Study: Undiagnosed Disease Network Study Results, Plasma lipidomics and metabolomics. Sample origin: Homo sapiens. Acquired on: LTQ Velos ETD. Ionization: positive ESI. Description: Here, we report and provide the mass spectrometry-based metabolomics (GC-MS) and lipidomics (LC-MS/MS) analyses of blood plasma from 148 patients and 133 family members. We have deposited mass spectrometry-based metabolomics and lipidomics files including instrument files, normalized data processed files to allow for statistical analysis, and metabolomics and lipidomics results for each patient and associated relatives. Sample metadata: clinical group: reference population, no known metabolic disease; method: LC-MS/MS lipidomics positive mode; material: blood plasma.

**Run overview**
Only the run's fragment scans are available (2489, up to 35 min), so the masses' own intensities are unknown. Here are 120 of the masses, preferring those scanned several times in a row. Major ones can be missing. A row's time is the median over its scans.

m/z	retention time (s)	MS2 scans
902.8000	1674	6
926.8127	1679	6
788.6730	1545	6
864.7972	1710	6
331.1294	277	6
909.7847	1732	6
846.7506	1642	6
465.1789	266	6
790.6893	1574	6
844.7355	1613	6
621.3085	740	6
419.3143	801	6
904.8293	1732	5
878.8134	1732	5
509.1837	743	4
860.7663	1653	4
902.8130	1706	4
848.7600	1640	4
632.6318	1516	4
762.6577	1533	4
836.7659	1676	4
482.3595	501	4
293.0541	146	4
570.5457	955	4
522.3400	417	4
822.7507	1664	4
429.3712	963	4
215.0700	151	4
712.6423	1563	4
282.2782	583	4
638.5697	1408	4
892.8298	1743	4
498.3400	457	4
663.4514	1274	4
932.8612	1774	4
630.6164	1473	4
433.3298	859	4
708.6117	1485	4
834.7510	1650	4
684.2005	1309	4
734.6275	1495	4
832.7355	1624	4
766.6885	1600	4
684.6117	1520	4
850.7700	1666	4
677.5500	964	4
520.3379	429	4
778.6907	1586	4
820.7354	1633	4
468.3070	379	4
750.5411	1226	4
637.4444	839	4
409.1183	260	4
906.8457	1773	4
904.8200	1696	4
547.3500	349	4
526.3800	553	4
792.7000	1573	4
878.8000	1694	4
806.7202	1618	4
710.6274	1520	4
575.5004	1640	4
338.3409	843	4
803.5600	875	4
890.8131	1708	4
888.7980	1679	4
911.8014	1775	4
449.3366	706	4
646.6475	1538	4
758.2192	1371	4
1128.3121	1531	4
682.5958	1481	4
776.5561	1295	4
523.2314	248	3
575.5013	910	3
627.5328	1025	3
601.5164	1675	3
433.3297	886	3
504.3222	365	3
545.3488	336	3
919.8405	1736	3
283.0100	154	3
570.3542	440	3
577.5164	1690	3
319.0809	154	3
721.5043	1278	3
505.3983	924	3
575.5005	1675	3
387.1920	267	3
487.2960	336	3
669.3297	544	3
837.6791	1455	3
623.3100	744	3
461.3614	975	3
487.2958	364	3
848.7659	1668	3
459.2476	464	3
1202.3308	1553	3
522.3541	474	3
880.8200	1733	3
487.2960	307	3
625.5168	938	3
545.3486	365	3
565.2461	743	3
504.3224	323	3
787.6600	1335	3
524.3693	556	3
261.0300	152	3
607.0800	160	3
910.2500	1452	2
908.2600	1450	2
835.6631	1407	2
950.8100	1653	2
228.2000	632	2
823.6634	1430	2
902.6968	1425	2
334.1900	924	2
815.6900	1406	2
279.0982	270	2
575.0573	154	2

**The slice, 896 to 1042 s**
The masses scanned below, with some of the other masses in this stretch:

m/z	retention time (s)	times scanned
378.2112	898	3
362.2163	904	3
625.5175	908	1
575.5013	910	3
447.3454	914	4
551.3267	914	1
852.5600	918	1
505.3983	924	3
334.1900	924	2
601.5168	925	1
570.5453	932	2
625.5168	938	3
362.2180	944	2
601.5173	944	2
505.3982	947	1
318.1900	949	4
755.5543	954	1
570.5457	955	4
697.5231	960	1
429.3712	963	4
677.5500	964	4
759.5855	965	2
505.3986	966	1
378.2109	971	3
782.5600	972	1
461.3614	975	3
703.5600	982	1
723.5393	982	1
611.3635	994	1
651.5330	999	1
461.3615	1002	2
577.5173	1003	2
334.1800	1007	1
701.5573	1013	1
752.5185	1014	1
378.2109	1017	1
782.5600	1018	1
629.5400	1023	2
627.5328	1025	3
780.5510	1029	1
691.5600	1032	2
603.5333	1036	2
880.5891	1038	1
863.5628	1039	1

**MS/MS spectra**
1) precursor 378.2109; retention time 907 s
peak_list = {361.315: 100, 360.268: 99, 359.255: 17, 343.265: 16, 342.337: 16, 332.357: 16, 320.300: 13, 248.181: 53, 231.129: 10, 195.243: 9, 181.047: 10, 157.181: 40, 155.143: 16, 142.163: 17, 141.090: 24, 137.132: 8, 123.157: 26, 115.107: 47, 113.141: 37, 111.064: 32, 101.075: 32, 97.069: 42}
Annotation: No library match. No confident formula. Low-mass fragments fit 155.143 C10H19O+, 141.090 C8H13O2+, 137.132 C10H17+.

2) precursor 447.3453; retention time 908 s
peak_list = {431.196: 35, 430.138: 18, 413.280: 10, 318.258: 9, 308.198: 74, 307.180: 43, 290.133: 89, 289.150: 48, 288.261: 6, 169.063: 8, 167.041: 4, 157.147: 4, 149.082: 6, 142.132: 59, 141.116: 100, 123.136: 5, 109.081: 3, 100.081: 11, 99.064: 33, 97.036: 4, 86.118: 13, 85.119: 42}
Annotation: Tentative composition C28H47O4+. A better scan would help confirm this. Much of the strong signal is not assigned to this ion.

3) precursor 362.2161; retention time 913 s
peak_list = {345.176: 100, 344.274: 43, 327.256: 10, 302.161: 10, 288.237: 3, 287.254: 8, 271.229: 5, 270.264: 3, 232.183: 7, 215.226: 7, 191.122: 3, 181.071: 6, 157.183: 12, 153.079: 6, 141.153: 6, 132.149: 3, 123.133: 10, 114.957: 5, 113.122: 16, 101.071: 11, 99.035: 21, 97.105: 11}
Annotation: Ion formula C17H32NO7+; adduct and structure open. A better scan would help confirm this.

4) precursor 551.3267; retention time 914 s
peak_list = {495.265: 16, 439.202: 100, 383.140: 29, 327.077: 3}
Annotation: [M+H]+ of C34H47O4P; best candidate, uncertain: bis(2,4-ditert-butylphenyl) phenyl phosphate, CC(C)(C)c1ccc(OP(=O)(Oc2ccccc2)Oc2ccc(C(C)(C)C)cc2C(C)(C)C)c(C(C)(C)C)c1. Likely class: Organic phosphoric acids and derivatives.
Peak formulas, by exact mass: 383.140 C22H24O4P+ (loss of C12H24) | 439.202 C26H32O4P+ (loss of C8H16) | 495.265 C30H40O4P+ (loss of C4H8)
Possible structures for C34H47O4P [M+H]+ (probability): bis(2,4-ditert-butylphenyl) phenyl phosphate, CC(C)(C)c1ccc(OP(=O)(Oc2ccccc2)Oc2ccc(C(C)(C)C)cc2C(C)(C)C)c(C(C)(C)C)c1 (0.55) | none of these (0.45)

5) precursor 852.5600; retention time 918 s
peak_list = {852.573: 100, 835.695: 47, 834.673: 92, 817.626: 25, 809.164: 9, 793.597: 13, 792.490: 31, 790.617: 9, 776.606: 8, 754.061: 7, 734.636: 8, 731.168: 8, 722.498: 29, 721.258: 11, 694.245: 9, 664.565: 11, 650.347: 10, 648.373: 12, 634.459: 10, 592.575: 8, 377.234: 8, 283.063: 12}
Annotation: Tentative composition C43H83NO13P+. This ion alone may not settle the call.

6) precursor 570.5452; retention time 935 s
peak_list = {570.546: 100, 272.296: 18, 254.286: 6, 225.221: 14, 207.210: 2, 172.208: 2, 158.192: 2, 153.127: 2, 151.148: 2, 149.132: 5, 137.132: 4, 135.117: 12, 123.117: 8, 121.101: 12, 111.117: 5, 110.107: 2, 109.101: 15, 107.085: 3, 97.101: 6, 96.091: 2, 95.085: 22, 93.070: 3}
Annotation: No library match. No confident formula. Low-mass fragments fit 153.127 C10H17O+, 151.148 C11H19+, 149.132 C11H17+, 137.132 C10H17+, 135.117 C10H15+, 123.117 C9H15+, 121.101 C9H13+, 111.117 C8H15+, 109.101 C8H13+, 107.085 C8H11+, 97.101 C7H13+, 95.085 C7H11+, 93.070 C7H9+.

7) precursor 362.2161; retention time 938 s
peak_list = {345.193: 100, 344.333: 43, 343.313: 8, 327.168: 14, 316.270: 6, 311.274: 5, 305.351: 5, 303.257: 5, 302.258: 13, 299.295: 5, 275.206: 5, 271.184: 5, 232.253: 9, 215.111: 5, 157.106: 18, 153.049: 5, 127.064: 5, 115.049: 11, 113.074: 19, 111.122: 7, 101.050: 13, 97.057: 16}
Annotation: Ion formula C17H32NO7+; adduct and structure open. A better scan would help confirm this.

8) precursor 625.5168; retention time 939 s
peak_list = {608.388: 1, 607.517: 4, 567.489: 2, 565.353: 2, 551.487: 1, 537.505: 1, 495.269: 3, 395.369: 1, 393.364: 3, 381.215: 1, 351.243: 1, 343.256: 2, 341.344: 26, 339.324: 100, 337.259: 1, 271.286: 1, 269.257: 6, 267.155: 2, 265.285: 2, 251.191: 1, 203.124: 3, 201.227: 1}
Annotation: C41H69O4+; most likely C41H70O5 as [M+H-H2O]+. No structure assigned. A better scan would help confirm this.
Peak formulas, by exact mass: 339.324 C22H43O2+

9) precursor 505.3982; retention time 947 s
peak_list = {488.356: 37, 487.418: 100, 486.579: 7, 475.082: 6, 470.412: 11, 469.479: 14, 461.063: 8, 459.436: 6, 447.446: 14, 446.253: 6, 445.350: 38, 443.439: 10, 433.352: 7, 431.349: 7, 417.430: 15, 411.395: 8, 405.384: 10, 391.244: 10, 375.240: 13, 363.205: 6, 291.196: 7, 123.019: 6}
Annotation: Tentative composition C30H53N2O4+. A better scan would help confirm this.

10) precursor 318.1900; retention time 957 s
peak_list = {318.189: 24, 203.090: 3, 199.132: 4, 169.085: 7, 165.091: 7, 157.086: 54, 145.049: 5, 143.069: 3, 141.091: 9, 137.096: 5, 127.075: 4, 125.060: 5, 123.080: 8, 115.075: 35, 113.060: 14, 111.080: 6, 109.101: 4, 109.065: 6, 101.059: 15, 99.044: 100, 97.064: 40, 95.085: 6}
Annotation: Ion formula C15H28NO6+; adduct and structure open.
Peak formulas, by exact mass: 95.085 C7H11+ | 97.064 C6H9O+ | 99.044 C5H7O2+ | 101.059 C5H9O2+ | 109.065 C7H9O+ | 111.080 C7H11O+ | 113.060 C6H9O2+ | 115.075 C6H11O2+ | 123.080 C8H11O+ (loss of C7H17NO5) | 125.060 C7H9O2+ (loss of C8H19NO4) | 137.096 C9H13O+ (loss of C6H15NO5) | 141.091 C8H13O2+ (loss of C7H15NO4) | 145.049 C6H9O4+ (loss of C9H19NO2) | 157.086 C8H13O3+ (loss of C7H15NO3) | 165.091 C10H13O2+ | 169.085 C9H13O3+ (loss of C6H15NO3) | 199.132 C11H19O3+ (loss of C4H9NO3) | 318.189 C15H28NO6+ precursor

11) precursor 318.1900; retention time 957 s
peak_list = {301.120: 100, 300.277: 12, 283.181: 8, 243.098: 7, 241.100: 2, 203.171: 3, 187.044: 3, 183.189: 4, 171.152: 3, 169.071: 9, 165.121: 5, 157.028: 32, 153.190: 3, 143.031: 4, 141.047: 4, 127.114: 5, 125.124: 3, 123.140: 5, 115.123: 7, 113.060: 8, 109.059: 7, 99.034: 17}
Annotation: Ion formula C15H28NO6+; adduct and structure open. A better scan would help confirm this. Much of the strong signal is not assigned to this ion.

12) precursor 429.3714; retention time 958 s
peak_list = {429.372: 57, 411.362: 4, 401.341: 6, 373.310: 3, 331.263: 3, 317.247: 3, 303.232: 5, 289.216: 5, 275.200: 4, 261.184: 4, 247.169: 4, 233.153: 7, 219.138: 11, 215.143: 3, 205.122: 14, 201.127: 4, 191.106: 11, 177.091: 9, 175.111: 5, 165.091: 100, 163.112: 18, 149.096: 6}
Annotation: Ion formula C29H49O2+; adduct and structure open.
Peak formulas, by exact mass: 149.096 C10H13O+ | 163.112 C11H15O+ | 165.091 C10H13O2+ | 175.111 C12H15O+ | 177.091 C11H13O2+ | 191.106 C12H15O2+ | 205.122 C13H17O2+ | 219.138 C14H19O2+ | 233.153 C15H21O2+ (loss of C14H28) | 247.169 C16H23O2+ (loss of C13H26) | 275.200 C18H27O2+ (loss of C11H22) | 289.216 C19H29O2+ (loss of C10H20) | 303.232 C20H31O2+ (loss of C9H18) | 401.341 C27H45O2+ (loss of C2H4) | 411.362 C29H47O+ (loss of H2O) | 429.372 C29H49O2+ precursor

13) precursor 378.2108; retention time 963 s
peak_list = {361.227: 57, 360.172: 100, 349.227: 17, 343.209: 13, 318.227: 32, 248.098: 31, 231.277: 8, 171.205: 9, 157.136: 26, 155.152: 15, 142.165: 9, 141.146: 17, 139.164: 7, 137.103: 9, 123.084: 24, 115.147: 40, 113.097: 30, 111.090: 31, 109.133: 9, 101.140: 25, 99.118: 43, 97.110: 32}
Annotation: Tentative composition C17H32NO8+. A better scan would help confirm this.

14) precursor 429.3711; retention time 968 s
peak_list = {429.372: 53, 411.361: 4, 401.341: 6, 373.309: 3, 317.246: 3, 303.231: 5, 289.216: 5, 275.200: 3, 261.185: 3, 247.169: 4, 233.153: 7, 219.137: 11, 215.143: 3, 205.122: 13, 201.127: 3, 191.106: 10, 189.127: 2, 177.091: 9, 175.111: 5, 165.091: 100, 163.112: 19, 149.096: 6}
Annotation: Ion formula C29H49O2+; adduct and structure open. Likely class: Prenol lipids.
Peak formulas, by exact mass: 149.096 C10H13O+ | 163.112 C11H15O+ | 165.091 C10H13O2+ | 175.111 C12H15O+ | 177.091 C11H13O2+ | 191.106 C12H15O2+ | 205.122 C13H17O2+ | 219.137 C14H19O2+ | 233.153 C15H21O2+ (loss of C14H28) | 247.169 C16H23O2+ (loss of C13H26) | 289.216 C19H29O2+ (loss of C10H20) | 303.231 C20H31O2+ (loss of C9H18) | 401.341 C27H45O2+ (loss of C2H4) | 411.361 C29H47O+ (loss of H2O) | 429.372 C29H49O2+ precursor

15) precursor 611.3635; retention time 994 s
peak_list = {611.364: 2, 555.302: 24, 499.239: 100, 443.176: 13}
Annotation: Tentative composition C40H52O3P+. Likely class: Benzene and substituted derivatives.
Peak formulas, by exact mass: 443.176 C28H28O3P+ (loss of C12H24) | 499.239 C32H36O3P+ (loss of C8H16) | 555.302 C36H44O3P+ (loss of C4H8) | 611.364 C40H52O3P+ precursor
Possible structures for C40H51O3P [M+H]+ (probability): CC(C)(C)c1ccc(OP(Oc2ccc(-c3ccccc3)cc2)Oc2ccc(C(C)(C)C)cc2C(C)(C)C)c(C(C)(C)C)c1 (in silico) (0.10) | none of these (0.90)

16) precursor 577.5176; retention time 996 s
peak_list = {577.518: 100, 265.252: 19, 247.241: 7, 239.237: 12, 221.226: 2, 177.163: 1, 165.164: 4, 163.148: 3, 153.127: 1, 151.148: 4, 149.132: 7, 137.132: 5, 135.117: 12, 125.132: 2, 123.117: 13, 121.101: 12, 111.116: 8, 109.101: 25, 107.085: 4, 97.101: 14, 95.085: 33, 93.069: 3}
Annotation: Ion formula C37H69O4+; adduct and structure open. Likely class: Glycerolipids.
Peak formulas, by exact mass: 93.069 C7H9+ | 95.085 C7H11+ | 97.101 C7H13+ | 107.085 C8H11+ | 109.101 C8H13+ | 111.116 C8H15+ | 121.101 C9H13+ | 123.117 C9H15+ | 125.132 C9H17+ | 135.117 C10H15+ | 137.132 C10H17+ | 149.132 C11H17+ | 151.148 C11H19+ | 153.127 C10H17O+ | 163.148 C12H19+ | 165.164 C12H21+ | 177.163 C13H21+ | 221.226 C16H29+ | 239.237 C16H31O+ | 247.241 C18H31+ | 265.252 C18H33O+ | 577.518 C37H69O4+ precursor

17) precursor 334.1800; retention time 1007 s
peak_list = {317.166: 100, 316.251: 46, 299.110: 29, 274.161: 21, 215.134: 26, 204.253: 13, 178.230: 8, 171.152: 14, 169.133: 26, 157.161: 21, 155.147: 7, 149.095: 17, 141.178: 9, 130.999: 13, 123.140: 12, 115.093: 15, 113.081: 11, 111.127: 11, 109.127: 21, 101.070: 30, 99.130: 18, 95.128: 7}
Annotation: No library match. No confident formula. Neutral losses: C2H4O2 to 274.161. Low-mass fragments fit 169.133 C9H17N2O+, 113.081 C4H9N4+, 101.070 C4H9N2O+.

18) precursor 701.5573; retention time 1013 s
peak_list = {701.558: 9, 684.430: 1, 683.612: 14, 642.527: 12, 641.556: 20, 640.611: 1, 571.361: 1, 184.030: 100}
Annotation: Likely the lipid SM 34:2;O2 (C39H77N2O6P, [M+H]+). A better scan would help confirm this.

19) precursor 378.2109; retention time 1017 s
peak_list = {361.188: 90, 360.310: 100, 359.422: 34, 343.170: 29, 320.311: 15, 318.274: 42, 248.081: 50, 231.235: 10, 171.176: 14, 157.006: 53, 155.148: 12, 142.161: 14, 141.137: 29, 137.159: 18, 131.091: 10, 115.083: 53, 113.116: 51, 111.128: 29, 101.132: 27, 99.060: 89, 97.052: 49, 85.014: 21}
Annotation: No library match. No confident formula. Low-mass fragments fit 101.132 C7H17+.

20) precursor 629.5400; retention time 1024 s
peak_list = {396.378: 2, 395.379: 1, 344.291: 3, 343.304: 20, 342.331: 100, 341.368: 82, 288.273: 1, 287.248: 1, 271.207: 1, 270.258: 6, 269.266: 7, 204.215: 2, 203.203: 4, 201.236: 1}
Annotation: Tentative composition C41H71O4+. The selected precursor is its M+2 isotope peak.

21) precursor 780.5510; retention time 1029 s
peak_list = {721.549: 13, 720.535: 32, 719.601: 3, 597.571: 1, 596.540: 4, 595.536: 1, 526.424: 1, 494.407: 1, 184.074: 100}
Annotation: [M+H]+ of PC 36:5, C44H78NO8P.
Peak formulas, by exact mass: 596.540 C40H70NO2+ (loss of C4H9O6P) | 721.549 C43H78O6P+ (loss of CHNO2)

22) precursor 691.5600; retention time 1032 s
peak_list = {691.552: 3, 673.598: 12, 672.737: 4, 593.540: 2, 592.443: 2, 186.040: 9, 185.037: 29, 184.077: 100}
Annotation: Likely inorganic or metal-containing ion. A better scan would help confirm this.

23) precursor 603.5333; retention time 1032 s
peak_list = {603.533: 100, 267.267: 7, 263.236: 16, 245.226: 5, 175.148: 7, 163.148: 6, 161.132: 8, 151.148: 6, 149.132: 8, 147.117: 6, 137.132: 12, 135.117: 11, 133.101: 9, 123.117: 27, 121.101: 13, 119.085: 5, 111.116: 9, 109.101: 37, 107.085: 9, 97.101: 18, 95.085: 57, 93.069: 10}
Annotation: C39H71O4+; most likely C39H72O5 as [M+H-H2O]+. No structure assigned. Likely class: Glycerolipids.
Peak formulas, by exact mass: 93.069 C7H9+ | 95.085 C7H11+ | 97.101 C7H13+ | 107.085 C8H11+ | 109.101 C8H13+ | 111.116 C8H15+ | 119.085 C9H11+ | 121.101 C9H13+ | 123.117 C9H15+ | 133.101 C10H13+ | 135.117 C10H15+ | 137.132 C10H17+ | 147.117 C11H15+ | 149.132 C11H17+ | 151.148 C11H19+ | 161.132 C12H17+ | 163.148 C12H19+ | 175.148 C13H19+ | 245.226 C18H29+ | 263.236 C18H31O+ | 267.267 C18H35O+ | 603.533 C39H71O4+ precursor

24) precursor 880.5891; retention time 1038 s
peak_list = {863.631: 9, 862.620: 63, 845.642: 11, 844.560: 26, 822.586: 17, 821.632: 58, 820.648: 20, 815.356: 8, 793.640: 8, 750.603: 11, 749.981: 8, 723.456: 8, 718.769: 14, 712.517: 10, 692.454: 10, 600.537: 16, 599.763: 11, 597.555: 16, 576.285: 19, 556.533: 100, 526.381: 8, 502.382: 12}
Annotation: Tentative composition C45H87NO13P+. A better scan would help confirm this.

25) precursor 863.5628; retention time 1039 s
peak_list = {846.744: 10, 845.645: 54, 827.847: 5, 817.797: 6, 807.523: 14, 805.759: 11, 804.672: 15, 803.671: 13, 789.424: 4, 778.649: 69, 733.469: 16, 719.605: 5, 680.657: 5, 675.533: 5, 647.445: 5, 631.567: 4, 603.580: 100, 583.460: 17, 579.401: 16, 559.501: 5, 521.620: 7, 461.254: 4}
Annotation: Tentative composition C45H84O13P+. A better scan would help confirm this.

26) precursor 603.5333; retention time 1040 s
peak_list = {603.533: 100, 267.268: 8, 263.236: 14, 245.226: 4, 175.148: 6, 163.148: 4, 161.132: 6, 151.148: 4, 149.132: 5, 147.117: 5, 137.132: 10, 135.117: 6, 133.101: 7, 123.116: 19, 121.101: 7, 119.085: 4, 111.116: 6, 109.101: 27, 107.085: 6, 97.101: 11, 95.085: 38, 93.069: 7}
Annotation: C39H71O4+; most likely C39H72O5 as [M+H-H2O]+. No structure assigned. Likely class: Glycerolipids.
Peak formulas, by exact mass: 93.069 C7H9+ | 95.085 C7H11+ | 97.101 C7H13+ | 107.085 C8H11+ | 109.101 C8H13+ | 111.116 C8H15+ | 119.085 C9H11+ | 121.101 C9H13+ | 123.116 C9H15+ | 133.101 C10H13+ | 135.117 C10H15+ | 137.132 C10H17+ | 147.117 C11H15+ | 149.132 C11H17+ | 151.148 C11H19+ | 161.132 C12H17+ | 163.148 C12H19+ | 175.148 C13H19+ | 245.226 C18H29+ | 263.236 C18H31O+ | 267.268 C18H35O+ | 603.533 C39H71O4+ precursor

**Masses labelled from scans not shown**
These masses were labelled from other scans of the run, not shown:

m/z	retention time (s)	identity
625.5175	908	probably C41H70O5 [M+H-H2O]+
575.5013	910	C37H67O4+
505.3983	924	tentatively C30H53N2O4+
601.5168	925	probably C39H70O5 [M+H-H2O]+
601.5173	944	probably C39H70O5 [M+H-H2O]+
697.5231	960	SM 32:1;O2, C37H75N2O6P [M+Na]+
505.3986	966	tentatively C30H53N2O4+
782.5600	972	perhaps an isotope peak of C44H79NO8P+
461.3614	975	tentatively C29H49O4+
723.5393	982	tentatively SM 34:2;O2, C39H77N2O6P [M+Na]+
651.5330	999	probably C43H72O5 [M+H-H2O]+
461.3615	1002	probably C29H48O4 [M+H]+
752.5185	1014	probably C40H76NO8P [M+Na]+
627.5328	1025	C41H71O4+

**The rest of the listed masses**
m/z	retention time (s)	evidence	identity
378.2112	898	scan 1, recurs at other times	unknown (perhaps background, or a peak's tail)
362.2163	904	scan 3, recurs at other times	probably C17H32NO7+ (perhaps background, or a peak's tail)
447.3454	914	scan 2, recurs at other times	tentatively C28H47O4+ (the spectrum may be mixed) (perhaps background, or a peak's tail)
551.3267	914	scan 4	tentatively bis(2,4-ditert-butylphenyl) phenyl phosphate, C34H47O4P [M+H]+, usually a lab contaminant
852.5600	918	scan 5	tentatively C43H83NO13P+
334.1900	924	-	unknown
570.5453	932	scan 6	unknown
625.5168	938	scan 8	probably C41H70O5 [M+H-H2O]+
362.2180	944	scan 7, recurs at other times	probably C17H32NO7+ (perhaps background, or a peak's tail)
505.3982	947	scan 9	tentatively C30H53N2O4+
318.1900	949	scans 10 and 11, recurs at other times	C15H28NO6+ (perhaps background, or a peak's tail)
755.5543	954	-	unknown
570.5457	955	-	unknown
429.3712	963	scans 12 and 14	C29H49O2+
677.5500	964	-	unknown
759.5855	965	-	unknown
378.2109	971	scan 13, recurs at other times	tentatively C17H32NO8+ (perhaps background, or a peak's tail)
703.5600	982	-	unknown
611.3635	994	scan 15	tentatively C40H52O3P+
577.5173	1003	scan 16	C37H69O4+
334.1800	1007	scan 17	unknown
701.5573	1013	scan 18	likely SM 34:2;O2, C39H77N2O6P [M+H]+
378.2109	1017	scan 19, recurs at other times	unknown (perhaps background, or a peak's tail)
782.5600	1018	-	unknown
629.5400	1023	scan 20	perhaps an isotope peak of C41H71O4+
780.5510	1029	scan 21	PC 36:5, C44H78NO8P [M+H]+
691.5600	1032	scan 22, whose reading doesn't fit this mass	unknown
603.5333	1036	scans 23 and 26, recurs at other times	probably C39H72O5 [M+H-H2O]+ (perhaps background, or a peak's tail)
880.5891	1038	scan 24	tentatively C45H87NO13P+
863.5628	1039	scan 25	tentatively C45H84O13P+